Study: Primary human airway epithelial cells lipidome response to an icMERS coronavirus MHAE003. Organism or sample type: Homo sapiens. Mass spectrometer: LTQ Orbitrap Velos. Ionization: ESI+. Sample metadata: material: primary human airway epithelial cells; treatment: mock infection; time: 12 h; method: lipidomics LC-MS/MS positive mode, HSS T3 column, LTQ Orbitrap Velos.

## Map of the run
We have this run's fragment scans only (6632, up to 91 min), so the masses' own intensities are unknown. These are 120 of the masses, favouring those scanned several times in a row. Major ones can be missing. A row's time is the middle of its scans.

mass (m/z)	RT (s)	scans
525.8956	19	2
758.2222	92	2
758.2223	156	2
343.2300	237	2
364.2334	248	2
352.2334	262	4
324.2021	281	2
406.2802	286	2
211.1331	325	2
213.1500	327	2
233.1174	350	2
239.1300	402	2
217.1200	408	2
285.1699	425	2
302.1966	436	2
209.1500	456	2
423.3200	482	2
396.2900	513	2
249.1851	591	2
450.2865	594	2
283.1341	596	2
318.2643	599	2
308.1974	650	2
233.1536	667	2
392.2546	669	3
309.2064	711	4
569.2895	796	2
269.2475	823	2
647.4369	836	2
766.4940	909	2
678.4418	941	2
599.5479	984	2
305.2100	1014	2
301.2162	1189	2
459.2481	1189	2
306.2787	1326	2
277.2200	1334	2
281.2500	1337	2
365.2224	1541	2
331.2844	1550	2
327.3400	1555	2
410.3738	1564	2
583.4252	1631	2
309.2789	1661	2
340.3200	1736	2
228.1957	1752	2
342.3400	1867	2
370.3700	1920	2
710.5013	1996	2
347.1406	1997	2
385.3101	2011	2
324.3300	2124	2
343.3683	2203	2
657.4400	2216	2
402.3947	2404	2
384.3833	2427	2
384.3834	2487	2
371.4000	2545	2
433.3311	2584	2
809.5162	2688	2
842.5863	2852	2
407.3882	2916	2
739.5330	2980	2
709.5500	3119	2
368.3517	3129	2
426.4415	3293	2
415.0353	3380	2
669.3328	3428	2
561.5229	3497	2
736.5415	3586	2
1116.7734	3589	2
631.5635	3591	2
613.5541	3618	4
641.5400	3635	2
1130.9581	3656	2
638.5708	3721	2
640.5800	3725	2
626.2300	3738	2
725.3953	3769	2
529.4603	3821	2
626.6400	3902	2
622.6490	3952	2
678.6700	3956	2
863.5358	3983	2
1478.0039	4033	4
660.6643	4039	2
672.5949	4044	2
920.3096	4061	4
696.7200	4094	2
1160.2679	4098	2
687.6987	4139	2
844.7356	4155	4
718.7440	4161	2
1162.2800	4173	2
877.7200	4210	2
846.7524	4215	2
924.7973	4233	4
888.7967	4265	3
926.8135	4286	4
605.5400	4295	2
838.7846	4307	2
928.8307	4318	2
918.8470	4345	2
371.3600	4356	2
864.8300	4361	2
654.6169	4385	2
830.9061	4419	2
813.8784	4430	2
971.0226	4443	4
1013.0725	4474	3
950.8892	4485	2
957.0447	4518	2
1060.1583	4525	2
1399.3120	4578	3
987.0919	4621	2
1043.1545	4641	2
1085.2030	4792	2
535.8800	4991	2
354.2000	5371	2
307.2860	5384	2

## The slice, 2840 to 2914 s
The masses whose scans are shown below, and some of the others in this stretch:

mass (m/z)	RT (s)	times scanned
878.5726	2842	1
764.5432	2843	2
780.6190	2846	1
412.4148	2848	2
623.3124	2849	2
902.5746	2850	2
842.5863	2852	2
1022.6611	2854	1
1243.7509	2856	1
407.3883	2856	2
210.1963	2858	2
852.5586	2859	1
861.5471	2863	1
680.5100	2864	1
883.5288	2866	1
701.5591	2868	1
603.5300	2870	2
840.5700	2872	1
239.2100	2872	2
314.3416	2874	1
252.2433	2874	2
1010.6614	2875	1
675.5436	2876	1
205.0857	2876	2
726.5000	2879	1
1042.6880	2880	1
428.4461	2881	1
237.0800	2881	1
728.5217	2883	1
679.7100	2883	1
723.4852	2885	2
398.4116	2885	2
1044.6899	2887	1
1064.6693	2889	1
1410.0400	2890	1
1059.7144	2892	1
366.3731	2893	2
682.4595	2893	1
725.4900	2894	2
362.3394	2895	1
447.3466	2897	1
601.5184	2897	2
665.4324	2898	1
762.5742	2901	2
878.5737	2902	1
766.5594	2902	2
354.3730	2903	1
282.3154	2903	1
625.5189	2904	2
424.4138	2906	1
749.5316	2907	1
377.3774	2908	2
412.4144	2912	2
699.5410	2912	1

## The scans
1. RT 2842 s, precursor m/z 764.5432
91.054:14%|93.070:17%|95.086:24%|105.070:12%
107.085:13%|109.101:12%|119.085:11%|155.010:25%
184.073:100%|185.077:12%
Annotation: Tentative composition C40H79NO10P+. A better scan would help confirm this. Estimated probability 0.54.
Peak assignments:
91.054 C7H7+
93.070 C7H9+
95.086 C7H11+
105.070 C8H9+
107.085 C8H11+
109.101 C8H13+
119.085 C9H11+
155.010 C3H8O5P+
184.073 C5H15NO4P+

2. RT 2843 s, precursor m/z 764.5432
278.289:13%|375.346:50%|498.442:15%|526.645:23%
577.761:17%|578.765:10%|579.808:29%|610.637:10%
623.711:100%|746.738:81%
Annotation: Tentative composition C40H79NO10P+. Much of the strong signal is not assigned to this ion.

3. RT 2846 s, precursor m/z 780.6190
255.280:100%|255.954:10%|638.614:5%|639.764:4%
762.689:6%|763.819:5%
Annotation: Tentative composition C42H86NO11+. A better scan would help confirm this. Much of the strong signal is not assigned to this ion.

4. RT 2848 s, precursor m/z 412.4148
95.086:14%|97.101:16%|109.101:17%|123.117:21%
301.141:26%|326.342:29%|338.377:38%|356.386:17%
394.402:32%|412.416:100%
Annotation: Tentative composition C26H54NO2+. A better scan would help confirm this. Estimated probability 0.74.
Peak assignments:
95.086 C7H11+
97.101 C7H13+
109.101 C8H13+
123.117 C9H15+
326.342 C21H44NO+ loss of C5H10O
338.377 C23H48N+ loss of C3H6O2
394.402 C26H52NO+ loss of H2O
412.416 C26H54NO2+ precursor

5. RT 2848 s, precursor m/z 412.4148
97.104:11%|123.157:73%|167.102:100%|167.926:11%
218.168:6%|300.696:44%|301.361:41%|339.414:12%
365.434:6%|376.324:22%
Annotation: Tentative composition C26H54NO2+. A better scan would help confirm this. Much of the strong signal is not assigned to this ion.

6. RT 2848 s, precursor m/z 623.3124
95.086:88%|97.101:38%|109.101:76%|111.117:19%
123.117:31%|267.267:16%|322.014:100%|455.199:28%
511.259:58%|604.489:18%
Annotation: Small ions: 123.117 C9H15+, 111.117 C8H15+, 109.101 C8H13+, 97.101 C7H13+, 95.086 C7H11+.

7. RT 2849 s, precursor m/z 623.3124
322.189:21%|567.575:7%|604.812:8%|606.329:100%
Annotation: Tentative composition C38H43N2O6+. Much of the strong signal is not assigned to this ion.

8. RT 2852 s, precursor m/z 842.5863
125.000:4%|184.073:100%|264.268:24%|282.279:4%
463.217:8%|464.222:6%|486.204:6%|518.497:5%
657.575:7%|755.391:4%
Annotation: Tentative composition C46H85NO10P+. A better scan would help confirm this. Estimated probability 0.71.
Peak assignments:
125.000 C2H6O4P+
184.073 C5H15NO4P+
264.268 C18H34N+
282.279 C18H36NO+

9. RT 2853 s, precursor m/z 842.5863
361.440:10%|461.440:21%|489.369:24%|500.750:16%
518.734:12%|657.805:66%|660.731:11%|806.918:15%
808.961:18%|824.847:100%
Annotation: Tentative composition C46H85NO10P+. A better scan would help confirm this. Much of the strong signal is not assigned to this ion.

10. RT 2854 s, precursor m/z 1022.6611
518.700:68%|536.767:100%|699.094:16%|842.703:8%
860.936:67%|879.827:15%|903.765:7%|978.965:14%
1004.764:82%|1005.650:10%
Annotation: Tentative composition C52H96NO18+. A better scan would help confirm this. Much of the strong signal is not assigned to this ion.

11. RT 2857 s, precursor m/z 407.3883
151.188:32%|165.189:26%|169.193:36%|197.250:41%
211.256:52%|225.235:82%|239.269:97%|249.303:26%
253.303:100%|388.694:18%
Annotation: Ion formula C27H51O2+; adduct and structure open. A better scan would help confirm this. Much of the strong signal is not assigned to this ion.

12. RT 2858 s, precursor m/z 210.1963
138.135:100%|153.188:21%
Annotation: Ion formula C12H24N3+; adduct and structure open. A better scan would help confirm this. Much of the strong signal is not assigned to this ion.

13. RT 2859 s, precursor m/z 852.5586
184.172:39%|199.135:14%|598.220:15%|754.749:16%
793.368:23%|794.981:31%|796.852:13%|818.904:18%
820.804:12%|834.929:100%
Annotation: Tentative composition C43H83NO13P+. Much of the strong signal is not assigned to this ion.

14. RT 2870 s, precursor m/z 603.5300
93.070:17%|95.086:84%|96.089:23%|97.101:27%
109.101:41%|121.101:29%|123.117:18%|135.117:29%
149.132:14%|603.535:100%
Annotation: C39H71O4+; most likely C39H72O5 as [M+H-H2O]+. No structure assigned. A better scan would help confirm this. Estimated probability 0.74.
Peak assignments:
93.070 C7H9+
95.086 C7H11+
97.101 C7H13+
109.101 C8H13+
121.101 C9H13+
123.117 C9H15+
135.117 C10H15+
149.132 C11H17+
603.535 C39H71O4+ precursor

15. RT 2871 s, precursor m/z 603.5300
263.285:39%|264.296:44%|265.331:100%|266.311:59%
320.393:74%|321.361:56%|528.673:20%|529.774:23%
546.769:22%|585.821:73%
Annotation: Tentative composition C39H71O4+. A better scan would help confirm this.

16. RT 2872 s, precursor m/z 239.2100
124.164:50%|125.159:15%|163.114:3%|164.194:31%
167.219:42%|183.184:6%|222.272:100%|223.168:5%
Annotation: Ion formula C14H27N2O+; adduct and structure open. A better scan would help confirm this. Much of the strong signal is not assigned to this ion.

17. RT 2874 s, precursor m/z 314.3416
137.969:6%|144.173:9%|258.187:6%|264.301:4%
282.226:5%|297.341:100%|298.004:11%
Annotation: Tentative composition C20H44NO+. Estimated probability 0.78.
Chance of each structure for C20H43NO [M+H]+:
Paecilaminol, CCC(C)CC(C)CCCCCCCCCCC(O)C(C)N (0.18)
not listed (0.82)

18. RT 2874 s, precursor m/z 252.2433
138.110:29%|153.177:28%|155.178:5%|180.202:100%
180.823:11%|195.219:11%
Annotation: Ion formula C15H30N3+; adduct and structure open. A better scan would help confirm this. Much of the strong signal is not assigned to this ion.

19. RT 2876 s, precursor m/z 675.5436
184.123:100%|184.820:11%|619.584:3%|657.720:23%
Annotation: Tentative composition C37H76N2O6P+. A better scan would help confirm this.

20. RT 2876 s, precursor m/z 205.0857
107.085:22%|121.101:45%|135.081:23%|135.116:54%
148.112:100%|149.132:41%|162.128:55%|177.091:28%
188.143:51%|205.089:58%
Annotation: Tentative composition C12H13O3+. This spectrum alone may not be enough to confirm it.

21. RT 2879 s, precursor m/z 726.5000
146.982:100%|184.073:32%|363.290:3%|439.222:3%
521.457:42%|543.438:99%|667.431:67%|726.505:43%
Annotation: C38H74NNaO8P+; most likely C38H74NO8P as [M+Na]+. No structure assigned. Estimated probability 0.87. Likely class: Glycerophospholipids.
Peak assignments:
146.982 C2H5NaO4P+
667.431 C35H65NaO8P+ loss of C3H9N
726.505 C38H74NNaO8P+ precursor

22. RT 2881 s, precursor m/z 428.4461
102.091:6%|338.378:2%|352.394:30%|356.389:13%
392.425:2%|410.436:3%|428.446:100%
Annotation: Ion formula C27H58NO2+; adduct and structure open. Estimated probability 0.97.
Peak assignments:
102.091 C5H12NO+
338.378 C23H48N+ loss of C4H10O2
352.394 C24H50N+ loss of C3H8O2
356.389 C23H50NO+ loss of C4H8O
392.425 C27H54N+ loss of 2 H2O
410.436 C27H56NO+ loss of H2O
428.446 C27H58NO2+ precursor

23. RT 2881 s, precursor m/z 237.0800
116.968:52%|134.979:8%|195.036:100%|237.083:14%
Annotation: Reads as inorganic or metal-containing ion. Estimated probability 0.93.

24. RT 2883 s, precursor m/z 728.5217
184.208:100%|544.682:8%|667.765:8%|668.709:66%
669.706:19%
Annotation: Tentative composition C40H75NO8P+. A better scan would help confirm this. Much of the strong signal is not assigned to this ion.

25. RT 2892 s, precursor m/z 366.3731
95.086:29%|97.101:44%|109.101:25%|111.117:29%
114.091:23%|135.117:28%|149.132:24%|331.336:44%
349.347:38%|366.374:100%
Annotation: C24H48NO+; most likely C24H47NO as [M+H]+. No structure assigned. Estimated probability 0.98. Likely class: Fatty Acyls.
Peak assignments:
95.086 C7H11+
97.101 C7H13+
109.101 C8H13+
111.117 C8H15+
114.091 C6H12NO+
135.117 C10H15+
149.132 C11H17+
331.336 C24H43+ loss of H2O + NH3
349.347 C24H45O+ loss of NH3
366.374 C24H48NO+ precursor

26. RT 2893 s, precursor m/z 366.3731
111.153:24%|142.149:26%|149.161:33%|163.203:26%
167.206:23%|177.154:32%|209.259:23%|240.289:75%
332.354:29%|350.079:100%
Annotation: Ion formula C24H48NO+; adduct and structure open. A better scan would help confirm this. Much of the strong signal is not assigned to this ion.

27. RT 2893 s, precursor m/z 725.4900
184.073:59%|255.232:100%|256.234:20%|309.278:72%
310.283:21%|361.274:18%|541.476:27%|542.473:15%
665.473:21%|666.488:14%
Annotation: Mass differences fit C2H4O2 to 665.473.

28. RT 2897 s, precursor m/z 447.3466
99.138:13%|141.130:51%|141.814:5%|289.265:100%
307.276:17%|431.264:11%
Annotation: Tentative composition C28H47O4+. A better scan would help confirm this. Much of the strong signal is not assigned to this ion.

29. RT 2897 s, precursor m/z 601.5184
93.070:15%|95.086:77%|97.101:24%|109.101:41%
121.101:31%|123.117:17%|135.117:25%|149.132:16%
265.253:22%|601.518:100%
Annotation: C39H69O4+; most likely C39H70O5 as [M+H-H2O]+. No structure assigned. Estimated probability 0.83.
Peak assignments:
93.070 C7H9+
95.086 C7H11+
97.101 C7H13+
109.101 C8H13+
121.101 C9H13+
123.117 C9H15+
135.117 C10H15+
149.132 C11H17+
265.253 C18H33O+
601.518 C39H69O4+ precursor

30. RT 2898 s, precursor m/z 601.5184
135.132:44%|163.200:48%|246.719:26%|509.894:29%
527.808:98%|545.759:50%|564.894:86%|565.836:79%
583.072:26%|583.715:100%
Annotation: Tentative composition C39H69O4+. A better scan would help confirm this.

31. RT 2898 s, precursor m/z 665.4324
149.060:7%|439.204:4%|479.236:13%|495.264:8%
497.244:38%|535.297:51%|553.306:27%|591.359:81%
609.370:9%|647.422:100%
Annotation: Mass differences fit H2O to 647.422. Formula candidates: C43H57N2O4+, score 0.13.

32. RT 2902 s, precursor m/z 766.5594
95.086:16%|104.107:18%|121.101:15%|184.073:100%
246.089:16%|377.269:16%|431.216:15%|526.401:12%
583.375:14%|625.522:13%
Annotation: Tentative composition C40H81NO10P+. A better scan would help confirm this. Estimated probability 0.68.
Peak assignments:
95.086 C7H11+
121.101 C9H13+
184.073 C5H15NO4P+
246.089 C10H17NO4P+
377.269 C23H37O4+

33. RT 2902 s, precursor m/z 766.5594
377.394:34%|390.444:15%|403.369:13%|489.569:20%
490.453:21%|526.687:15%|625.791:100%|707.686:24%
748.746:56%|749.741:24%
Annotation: Tentative composition C40H81NO10P+. A better scan would help confirm this. Much of the strong signal is not assigned to this ion.

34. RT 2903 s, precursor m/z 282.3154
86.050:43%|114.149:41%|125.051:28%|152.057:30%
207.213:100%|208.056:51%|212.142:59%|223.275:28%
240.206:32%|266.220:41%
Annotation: Tentative composition C19H40N+. A better scan would help confirm this. Much of the strong signal is not assigned to this ion.

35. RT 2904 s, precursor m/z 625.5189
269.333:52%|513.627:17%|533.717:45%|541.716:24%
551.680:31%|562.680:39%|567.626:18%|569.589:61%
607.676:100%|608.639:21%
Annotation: Ion formula C41H69O4+; adduct and structure open. A better scan would help confirm this. Much of the strong signal is not assigned to this ion.

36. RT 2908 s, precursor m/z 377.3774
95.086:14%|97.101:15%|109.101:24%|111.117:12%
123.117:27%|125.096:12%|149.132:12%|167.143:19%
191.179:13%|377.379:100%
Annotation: Tentative composition C26H49O+. Estimated probability 0.81.
Peak assignments:
95.086 C7H11+
97.101 C7H13+
109.101 C8H13+
111.117 C8H15+
123.117 C9H15+
125.096 C8H13O+
149.132 C11H17+
167.143 C11H19O+
191.179 C14H23+
377.379 C26H49O+ precursor

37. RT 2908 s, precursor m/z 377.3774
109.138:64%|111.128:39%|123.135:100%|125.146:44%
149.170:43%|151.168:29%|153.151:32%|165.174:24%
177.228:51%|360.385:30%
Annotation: Tentative composition C26H49O+. A better scan would help confirm this. Much of the strong signal is not assigned to this ion.

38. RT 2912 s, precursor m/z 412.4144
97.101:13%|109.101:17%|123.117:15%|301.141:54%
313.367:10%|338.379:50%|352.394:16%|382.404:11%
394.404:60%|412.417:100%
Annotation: C26H54NO2+; most likely C26H53NO2 as [M+H]+. No structure assigned. Estimated probability 0.84.
Peak assignments:
97.101 C7H13+
109.101 C8H13+
123.117 C9H15+
338.379 C23H48N+ loss of C3H6O2
352.394 C24H50N+ loss of C2H4O2
382.404 C25H52NO+ loss of CH2O
394.404 C26H52NO+ loss of H2O
412.417 C26H54NO2+ precursor

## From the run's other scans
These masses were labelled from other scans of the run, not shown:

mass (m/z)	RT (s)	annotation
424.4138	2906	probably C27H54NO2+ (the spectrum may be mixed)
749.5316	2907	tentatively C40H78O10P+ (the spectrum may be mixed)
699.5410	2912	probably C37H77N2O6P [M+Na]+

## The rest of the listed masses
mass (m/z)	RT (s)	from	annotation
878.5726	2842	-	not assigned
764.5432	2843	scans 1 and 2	tentatively C40H79NO10P+
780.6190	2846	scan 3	tentatively C42H86NO11+ (the spectrum may be mixed)
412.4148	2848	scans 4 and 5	tentatively C26H54NO2+
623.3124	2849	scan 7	tentatively C38H43N2O6+ (the spectrum may be mixed)
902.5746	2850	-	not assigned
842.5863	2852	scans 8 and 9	tentatively C46H85NO10P+
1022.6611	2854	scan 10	tentatively C52H96NO18+ (the spectrum may be mixed)
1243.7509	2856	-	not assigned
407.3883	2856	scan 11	probably C27H51O2+ (the spectrum may be mixed)
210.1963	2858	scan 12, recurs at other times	probably C12H24N3+ (the spectrum may be mixed) (perhaps background, or a peak's tail)
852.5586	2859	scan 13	tentatively C43H83NO13P+ (the spectrum may be mixed)
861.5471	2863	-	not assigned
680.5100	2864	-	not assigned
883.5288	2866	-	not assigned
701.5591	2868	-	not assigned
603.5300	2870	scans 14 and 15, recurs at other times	probably C39H72O5 [M+H-H2O]+ (perhaps background, or a peak's tail)
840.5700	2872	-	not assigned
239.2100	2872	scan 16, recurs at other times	probably C14H27N2O+ (the spectrum may be mixed) (perhaps background, or a peak's tail)
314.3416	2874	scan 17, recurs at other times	tentatively C20H44NO+ (perhaps background, or a peak's tail)
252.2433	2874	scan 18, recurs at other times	probably C15H30N3+ (the spectrum may be mixed) (perhaps background, or a peak's tail)
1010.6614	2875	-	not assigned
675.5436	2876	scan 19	tentatively C37H76N2O6P+
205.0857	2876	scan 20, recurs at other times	tentatively C12H13O3+ (perhaps background, or a peak's tail)
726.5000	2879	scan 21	probably C38H74NO8P [M+Na]+
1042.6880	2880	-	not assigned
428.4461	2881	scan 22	C27H58NO2+
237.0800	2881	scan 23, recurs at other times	probably an inorganic or metal-containing ion (perhaps background, or a peak's tail)
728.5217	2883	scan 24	tentatively C40H75NO8P+ (the spectrum may be mixed)
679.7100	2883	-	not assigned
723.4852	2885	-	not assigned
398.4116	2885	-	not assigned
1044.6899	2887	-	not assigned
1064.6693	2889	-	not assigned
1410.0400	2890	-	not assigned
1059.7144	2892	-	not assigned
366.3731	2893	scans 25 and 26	probably C24H47NO [M+H]+
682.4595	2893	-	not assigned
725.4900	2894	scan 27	not assigned
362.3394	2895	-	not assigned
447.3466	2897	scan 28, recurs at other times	tentatively C28H47O4+ (the spectrum may be mixed) (perhaps background, or a peak's tail)
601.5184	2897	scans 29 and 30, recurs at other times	probably C39H70O5 [M+H-H2O]+ (perhaps background, or a peak's tail)
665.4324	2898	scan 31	not assigned
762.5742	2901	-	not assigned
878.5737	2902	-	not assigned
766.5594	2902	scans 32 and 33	tentatively C40H81NO10P+
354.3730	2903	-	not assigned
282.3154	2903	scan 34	tentatively C19H40N+ (the spectrum may be mixed)
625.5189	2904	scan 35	probably C41H69O4+ (the spectrum may be mixed)
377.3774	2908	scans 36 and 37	tentatively C26H49O+
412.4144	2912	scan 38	probably C26H53NO2 [M+H]+